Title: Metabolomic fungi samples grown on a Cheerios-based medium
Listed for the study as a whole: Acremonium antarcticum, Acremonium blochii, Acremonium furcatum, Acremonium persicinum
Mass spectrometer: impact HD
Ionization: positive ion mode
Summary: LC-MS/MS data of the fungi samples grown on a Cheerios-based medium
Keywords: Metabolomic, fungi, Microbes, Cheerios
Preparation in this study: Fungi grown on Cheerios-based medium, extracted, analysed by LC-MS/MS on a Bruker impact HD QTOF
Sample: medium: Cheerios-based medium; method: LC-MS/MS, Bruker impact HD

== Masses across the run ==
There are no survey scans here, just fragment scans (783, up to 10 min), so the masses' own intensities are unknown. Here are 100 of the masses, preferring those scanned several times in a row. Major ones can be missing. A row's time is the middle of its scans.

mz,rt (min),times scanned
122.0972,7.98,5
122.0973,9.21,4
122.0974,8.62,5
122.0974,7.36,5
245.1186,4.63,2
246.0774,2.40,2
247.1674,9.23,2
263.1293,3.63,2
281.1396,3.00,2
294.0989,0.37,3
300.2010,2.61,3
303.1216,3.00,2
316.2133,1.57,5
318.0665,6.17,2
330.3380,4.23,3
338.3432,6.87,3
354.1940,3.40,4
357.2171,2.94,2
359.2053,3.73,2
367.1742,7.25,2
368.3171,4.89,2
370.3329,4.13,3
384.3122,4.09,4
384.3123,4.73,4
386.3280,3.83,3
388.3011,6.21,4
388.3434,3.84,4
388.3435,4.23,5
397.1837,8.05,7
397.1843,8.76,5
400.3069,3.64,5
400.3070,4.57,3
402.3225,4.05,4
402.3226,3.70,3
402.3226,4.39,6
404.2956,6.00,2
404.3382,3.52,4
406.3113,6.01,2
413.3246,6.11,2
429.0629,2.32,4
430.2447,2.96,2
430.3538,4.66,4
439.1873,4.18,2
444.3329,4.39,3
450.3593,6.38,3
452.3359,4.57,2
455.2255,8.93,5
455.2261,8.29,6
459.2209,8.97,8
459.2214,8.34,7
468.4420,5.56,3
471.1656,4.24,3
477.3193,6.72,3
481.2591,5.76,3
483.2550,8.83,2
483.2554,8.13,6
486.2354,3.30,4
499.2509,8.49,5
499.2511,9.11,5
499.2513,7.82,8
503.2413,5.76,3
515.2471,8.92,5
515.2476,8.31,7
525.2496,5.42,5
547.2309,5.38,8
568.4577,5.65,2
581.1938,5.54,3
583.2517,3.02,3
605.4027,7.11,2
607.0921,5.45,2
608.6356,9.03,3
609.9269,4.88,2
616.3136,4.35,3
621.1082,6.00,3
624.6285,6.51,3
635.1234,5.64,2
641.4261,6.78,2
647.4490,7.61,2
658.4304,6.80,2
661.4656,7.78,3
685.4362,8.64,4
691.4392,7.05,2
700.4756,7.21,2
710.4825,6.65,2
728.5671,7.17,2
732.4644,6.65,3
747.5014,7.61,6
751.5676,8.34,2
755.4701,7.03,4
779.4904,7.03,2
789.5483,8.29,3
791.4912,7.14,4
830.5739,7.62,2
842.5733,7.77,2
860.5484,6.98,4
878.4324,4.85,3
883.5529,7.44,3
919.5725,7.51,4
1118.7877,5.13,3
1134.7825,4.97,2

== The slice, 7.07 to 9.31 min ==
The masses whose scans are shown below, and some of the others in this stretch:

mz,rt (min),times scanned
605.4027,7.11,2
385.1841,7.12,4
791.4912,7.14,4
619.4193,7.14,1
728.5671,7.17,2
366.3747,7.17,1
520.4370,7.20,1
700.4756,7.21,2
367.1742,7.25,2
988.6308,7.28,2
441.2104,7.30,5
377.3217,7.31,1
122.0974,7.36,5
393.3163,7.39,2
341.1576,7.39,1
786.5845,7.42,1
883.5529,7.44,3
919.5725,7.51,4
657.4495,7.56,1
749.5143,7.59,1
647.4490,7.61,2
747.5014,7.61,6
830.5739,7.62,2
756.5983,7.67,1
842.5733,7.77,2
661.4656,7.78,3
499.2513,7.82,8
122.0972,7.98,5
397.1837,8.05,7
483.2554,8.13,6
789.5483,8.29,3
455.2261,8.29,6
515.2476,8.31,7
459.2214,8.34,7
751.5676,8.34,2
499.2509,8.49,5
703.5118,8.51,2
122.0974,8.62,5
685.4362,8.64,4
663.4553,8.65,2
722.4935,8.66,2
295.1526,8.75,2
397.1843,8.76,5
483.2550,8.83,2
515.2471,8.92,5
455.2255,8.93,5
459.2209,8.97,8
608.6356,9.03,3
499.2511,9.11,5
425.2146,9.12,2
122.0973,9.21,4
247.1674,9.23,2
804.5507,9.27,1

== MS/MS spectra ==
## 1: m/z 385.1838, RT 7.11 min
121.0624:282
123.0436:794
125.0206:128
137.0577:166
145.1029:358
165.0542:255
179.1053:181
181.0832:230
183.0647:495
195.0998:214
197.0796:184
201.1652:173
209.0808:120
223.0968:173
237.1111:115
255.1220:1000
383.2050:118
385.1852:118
Ion formula probably C17H30NaO8+.
Assigned peaks: 121.0624: C6H10NaO+ | 137.0577: C6H10NaO2+ | 145.1029: C11H13+ | 165.0542: C7H10NaO3+ | 179.1053: C9H16NaO2+ | 183.0647: C7H12NaO4+ | 195.0998: C9H16NaO3+ | 197.0796: C8H14NaO4+ | 201.1652: C15H21+ | 209.0808: C9H14NaO4+ | 223.0968: C10H16NaO4+ | 237.1111: C11H18NaO4+ | 255.1220: C11H20NaO5+ | 385.1852: C17H30NaO8+ (precursor)

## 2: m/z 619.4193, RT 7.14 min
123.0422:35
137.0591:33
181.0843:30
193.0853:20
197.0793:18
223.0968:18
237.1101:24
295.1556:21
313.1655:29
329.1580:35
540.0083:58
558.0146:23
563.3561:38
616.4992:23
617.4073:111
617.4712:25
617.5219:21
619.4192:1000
Precursor loses C4H8 to 563.3561.

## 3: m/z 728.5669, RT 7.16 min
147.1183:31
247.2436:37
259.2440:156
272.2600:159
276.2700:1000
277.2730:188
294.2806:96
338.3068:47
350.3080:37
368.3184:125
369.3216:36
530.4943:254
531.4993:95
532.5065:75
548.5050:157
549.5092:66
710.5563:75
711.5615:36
[M+H]+ of HexCer 35:2;O3, C41H77NO9.
Assigned peaks: 259.2440: C19H31+ | 272.2600: C16H34NO2+ | 276.2700: C19H34N+ | 294.2806: C19H36NO+ | 338.3068: C21H40NO2+ | 368.3184: C22H42NO3+ | 548.5050: C35H66NO3+

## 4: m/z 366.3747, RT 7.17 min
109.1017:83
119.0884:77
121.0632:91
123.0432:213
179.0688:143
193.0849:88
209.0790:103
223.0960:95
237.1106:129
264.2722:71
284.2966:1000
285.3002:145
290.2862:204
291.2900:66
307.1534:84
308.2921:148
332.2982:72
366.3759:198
Ion formula C24H48NO+; adduct and structure open.

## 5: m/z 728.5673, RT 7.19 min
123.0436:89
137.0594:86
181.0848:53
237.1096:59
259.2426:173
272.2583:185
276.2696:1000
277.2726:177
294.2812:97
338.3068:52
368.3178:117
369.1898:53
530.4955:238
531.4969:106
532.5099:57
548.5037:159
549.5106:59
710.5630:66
Ion C41H78NO9+, likely [M+H]+ of C41H77NO9; structure open. Likely class: Sphingolipids.
Assigned peaks: 259.2426: C19H31+ | 276.2696: C19H34N+ | 294.2812: C19H36NO+ | 338.3068: C21H40NO2+ | 368.3178: C22H42NO3+ | 530.4955: C35H64NO2+ | 710.5630: C41H76NO8+

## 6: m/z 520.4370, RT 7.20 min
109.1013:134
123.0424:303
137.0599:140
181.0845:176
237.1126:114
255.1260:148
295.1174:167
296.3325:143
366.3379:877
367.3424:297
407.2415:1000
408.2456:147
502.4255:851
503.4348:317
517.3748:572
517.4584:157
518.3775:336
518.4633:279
By mass alone: 109.1013 C8H13+.

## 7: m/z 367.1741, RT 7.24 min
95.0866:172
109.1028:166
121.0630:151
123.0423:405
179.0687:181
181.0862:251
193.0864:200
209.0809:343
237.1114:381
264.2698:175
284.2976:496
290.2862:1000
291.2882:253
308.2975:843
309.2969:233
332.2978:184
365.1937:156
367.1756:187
Ion formula probably C17H28NaO7+. This spectrum alone may not be enough to confirm it.

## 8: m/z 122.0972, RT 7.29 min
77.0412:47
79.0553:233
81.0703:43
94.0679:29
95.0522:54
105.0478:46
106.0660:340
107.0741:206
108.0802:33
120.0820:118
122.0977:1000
Ion formula C8H12N+; adduct and structure open.
Assigned peaks: 79.0553: C6H7+ | 81.0703: C6H9+ | 106.0660: C7H8N+ | 107.0741: C7H9N+• | 122.0977: C8H12N+ (precursor)

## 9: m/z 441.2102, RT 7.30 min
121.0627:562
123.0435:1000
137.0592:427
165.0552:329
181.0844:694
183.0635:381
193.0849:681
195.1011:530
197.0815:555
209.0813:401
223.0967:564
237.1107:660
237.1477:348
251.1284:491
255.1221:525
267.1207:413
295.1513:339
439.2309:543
Ion C20H34NaO9+, likely [M+Na]+ of C20H34O9; structure open. This scan alone may not settle the call.
Assigned peaks: 121.0627: C6H10NaO+ | 137.0592: C6H10NaO2+ | 165.0552: C9H9O3+ | 181.0844: C8H14NaO3+ | 183.0635: C7H12NaO4+ | 193.0849: C9H14NaO3+ | 195.1011: C9H16NaO3+ | 197.0815: C10H13O4+ | 209.0813: C11H13O4+ | 223.0967: C10H16NaO4+ | 237.1107: C11H18NaO4+ | 237.1477: C12H22NaO3+ | 255.1221: C11H20NaO5+

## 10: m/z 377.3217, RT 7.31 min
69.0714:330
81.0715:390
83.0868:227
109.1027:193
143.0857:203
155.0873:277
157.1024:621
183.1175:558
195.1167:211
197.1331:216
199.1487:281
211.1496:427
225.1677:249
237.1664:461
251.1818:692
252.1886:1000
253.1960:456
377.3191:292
Ion formula probably C28H41+.
Assigned peaks: 69.0714: C5H9+ | 83.0868: C6H11+ | 109.1027: C8H13+ | 143.0857: C11H11+ | 155.0873: C12H11+ | 157.1024: C12H13+ | 183.1175: C14H15+ | 197.1331: C15H17+ | 199.1487: C15H19+ | 211.1496: C16H19+ | 237.1664: C18H21+ | 251.1818: C19H23+ | 252.1886: C19H24+• | 253.1960: C19H25+ | 377.3191: C28H41+ (precursor)
Ranked candidates: CC(C)C(C)C=CC(C)C1CC=C2C3=C(CCC21C)C1(C)CCC(O)CC1=CC3 as [M+H-H2O]+, p=8% | CC(C)C(C)C=CC(C)C1CCC2C3=CC=C4C=CCCC4(C)C3=CCC21C as [M+H]+, p=7% | none of these, p=85%

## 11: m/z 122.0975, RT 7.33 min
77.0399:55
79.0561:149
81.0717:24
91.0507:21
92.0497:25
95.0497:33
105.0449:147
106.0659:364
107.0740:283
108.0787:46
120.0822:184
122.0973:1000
Ion C8H12N+, likely [M+H]+ of C8H11N; structure open.
Assigned peaks: 77.0399: C6H5+ | 92.0497: C6H6N+ | 106.0659: C7H8N+ | 107.0740: C7H9N+• | 122.0973: C8H12N+ (precursor)
Ranked candidates for C8H11N [M+H]+: 2,4,6-Trimethylpyridine, Cc1cc(C)nc(C)c1, p=38% | 2,3,6-trimethylpyridine, Cc1ccc(C)c(C)n1, p=4% | none of these, p=58%

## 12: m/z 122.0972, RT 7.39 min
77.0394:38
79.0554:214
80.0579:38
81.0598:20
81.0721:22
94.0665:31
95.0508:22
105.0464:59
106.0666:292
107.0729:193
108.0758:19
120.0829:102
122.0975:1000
Ion C8H12N+, likely [M+H]+ of C8H11N; structure open. This scan alone may not settle the call.
Assigned peaks: 77.0394: C6H5+ | 79.0554: C6H7+ | 94.0665: C6H8N+ | 106.0666: C7H8N+ | 107.0729: C7H9N+• | 122.0975: C8H12N+ (precursor)
Ranked candidates for C8H11N [M+H]+: 2,4,6-Trimethylpyridine, Cc1cc(C)nc(C)c1, p=17% | 3,5-Xylidine, Cc1cc(C)cc(N)c1, p=3% | 2,3-Xylidine, Cc1cccc(N)c1C, p=3% | 2,4-Dimethylaniline, Cc1ccc(N)c(C)c1, p=3% | none of these, p=74%

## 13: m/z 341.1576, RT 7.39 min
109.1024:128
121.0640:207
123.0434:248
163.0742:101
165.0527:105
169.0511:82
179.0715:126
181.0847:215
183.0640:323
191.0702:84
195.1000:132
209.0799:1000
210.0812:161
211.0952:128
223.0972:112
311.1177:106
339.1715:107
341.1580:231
Precursor loses C6H10O4 to 195.1000. By mass alone: 109.1024 C8H13+.

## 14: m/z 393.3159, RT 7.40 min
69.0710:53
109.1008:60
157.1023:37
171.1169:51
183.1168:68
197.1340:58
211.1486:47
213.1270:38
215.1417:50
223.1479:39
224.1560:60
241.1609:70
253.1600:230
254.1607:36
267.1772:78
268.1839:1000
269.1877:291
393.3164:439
Ion formula probably C28H41O+. This scan alone may not settle the call.
Assigned peaks: 69.0710: C5H9+ | 197.1340: C15H17+ | 211.1486: C16H19+ | 241.1609: C17H21O+ | 253.1600: C18H21O+ | 267.1772: C19H23O+ | 268.1839: C19H24O+• | 393.3164: C28H41O+ (precursor)

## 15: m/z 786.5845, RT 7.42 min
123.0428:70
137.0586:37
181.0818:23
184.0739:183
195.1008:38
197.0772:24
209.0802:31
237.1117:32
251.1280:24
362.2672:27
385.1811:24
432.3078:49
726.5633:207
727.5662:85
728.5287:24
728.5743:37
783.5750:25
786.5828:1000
Precursor loses C2H4O2 to 726.5633.

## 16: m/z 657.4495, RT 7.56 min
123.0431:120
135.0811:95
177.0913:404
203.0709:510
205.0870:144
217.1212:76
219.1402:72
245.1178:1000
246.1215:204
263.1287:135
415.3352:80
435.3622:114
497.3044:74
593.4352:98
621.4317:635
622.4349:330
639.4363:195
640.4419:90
Ion formula probably C38H61N2O7+.
Assigned peaks: 135.0811: C9H11O+ | 203.0709: C12H11O3+ | 205.0870: C12H13O3+ | 219.1402: C14H19O2+ | 245.1178: C15H17O3+ | 263.1287: C15H19O4+ | 415.3352: C26H43N2O2+ | 435.3622: C26H47N2O3+ | 497.3044: C29H41N2O5+ | 593.4352: C37H57N2O4+ | 621.4317: C38H57N2O5+

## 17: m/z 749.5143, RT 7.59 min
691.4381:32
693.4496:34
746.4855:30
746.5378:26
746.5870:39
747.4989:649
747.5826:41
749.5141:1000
Ranked ion formulas (unconfirmed): C41H75NaO8P+, score 0.09.

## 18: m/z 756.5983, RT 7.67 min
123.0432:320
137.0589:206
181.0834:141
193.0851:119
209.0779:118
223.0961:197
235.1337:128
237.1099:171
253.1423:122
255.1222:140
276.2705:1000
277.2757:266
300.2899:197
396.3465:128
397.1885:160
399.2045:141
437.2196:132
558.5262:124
Ion formula probably C43H82NO9+. This scan alone may not settle the call.

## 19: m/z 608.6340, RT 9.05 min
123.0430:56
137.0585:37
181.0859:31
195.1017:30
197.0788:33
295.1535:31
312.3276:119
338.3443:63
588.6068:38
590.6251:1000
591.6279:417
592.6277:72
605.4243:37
Ion C40H82NO2+, likely [M+H]+ of C40H81NO2; structure open.
Assigned peaks: 312.3276: C20H42NO+ | 338.3443: C22H44NO+ | 590.6251: C40H80NO+

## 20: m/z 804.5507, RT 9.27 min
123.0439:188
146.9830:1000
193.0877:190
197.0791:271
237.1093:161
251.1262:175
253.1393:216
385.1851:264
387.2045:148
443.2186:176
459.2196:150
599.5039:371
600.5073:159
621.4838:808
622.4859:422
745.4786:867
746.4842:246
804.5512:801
Precursor loses C3H9N to 745.4786.

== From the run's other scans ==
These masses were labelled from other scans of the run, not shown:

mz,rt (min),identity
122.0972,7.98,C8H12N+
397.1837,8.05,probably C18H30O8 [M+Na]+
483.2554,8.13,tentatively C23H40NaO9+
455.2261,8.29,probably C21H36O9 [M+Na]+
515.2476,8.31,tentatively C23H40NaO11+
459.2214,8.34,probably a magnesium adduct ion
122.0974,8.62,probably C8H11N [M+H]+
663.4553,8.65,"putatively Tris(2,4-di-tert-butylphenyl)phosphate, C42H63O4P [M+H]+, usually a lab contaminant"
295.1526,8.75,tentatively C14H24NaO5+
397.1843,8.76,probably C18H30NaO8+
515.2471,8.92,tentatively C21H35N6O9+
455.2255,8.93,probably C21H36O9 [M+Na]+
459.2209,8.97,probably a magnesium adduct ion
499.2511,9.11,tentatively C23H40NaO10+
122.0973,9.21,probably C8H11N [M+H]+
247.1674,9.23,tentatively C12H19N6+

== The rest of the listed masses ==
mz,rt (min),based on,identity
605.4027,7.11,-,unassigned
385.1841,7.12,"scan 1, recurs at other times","tentatively C17H30NaO8+ (perhaps background, or a peak's tail)"
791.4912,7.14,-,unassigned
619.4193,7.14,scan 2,unassigned
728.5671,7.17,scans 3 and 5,"HexCer 35:2;O3, C41H77NO9 [M+H]+"
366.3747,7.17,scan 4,probably C24H48NO+
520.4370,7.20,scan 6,unassigned
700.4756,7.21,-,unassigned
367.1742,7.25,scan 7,tentatively C17H28NaO7+
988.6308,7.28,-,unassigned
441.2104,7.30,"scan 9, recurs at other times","probably C20H34O9 [M+Na]+ (perhaps background, or a peak's tail)"
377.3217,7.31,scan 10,tentatively C28H41+
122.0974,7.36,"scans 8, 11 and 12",probably C8H11N [M+H]+
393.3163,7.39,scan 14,tentatively C28H41O+
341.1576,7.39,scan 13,unassigned
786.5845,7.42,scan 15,unassigned
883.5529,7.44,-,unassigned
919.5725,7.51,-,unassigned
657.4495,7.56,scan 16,tentatively C38H61N2O7+
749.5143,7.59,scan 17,unassigned
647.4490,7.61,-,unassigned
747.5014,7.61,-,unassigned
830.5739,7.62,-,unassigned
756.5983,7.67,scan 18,tentatively C43H82NO9+
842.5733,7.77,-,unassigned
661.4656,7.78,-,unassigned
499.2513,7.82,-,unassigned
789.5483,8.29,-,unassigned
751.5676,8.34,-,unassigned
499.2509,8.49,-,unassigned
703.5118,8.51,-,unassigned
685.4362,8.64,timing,"probably [M+Na]+ of the molecule that gives 663.4553 (putatively Tris(2,4-di-tert-butylphenyl)phosphate), usually a lab contaminant"
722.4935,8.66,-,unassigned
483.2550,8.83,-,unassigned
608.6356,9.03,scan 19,probably C40H81NO2 [M+H]+
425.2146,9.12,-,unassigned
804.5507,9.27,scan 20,unassigned

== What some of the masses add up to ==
- At 8.65 min, 2 masses probably come from one molecule, putatively Tris(2,4-di-tert-butylphenyl)phosphate (C42H63O4P), usually a lab contaminant: 663.4553 [M+H]+ and 685.4362 [M+Na]+.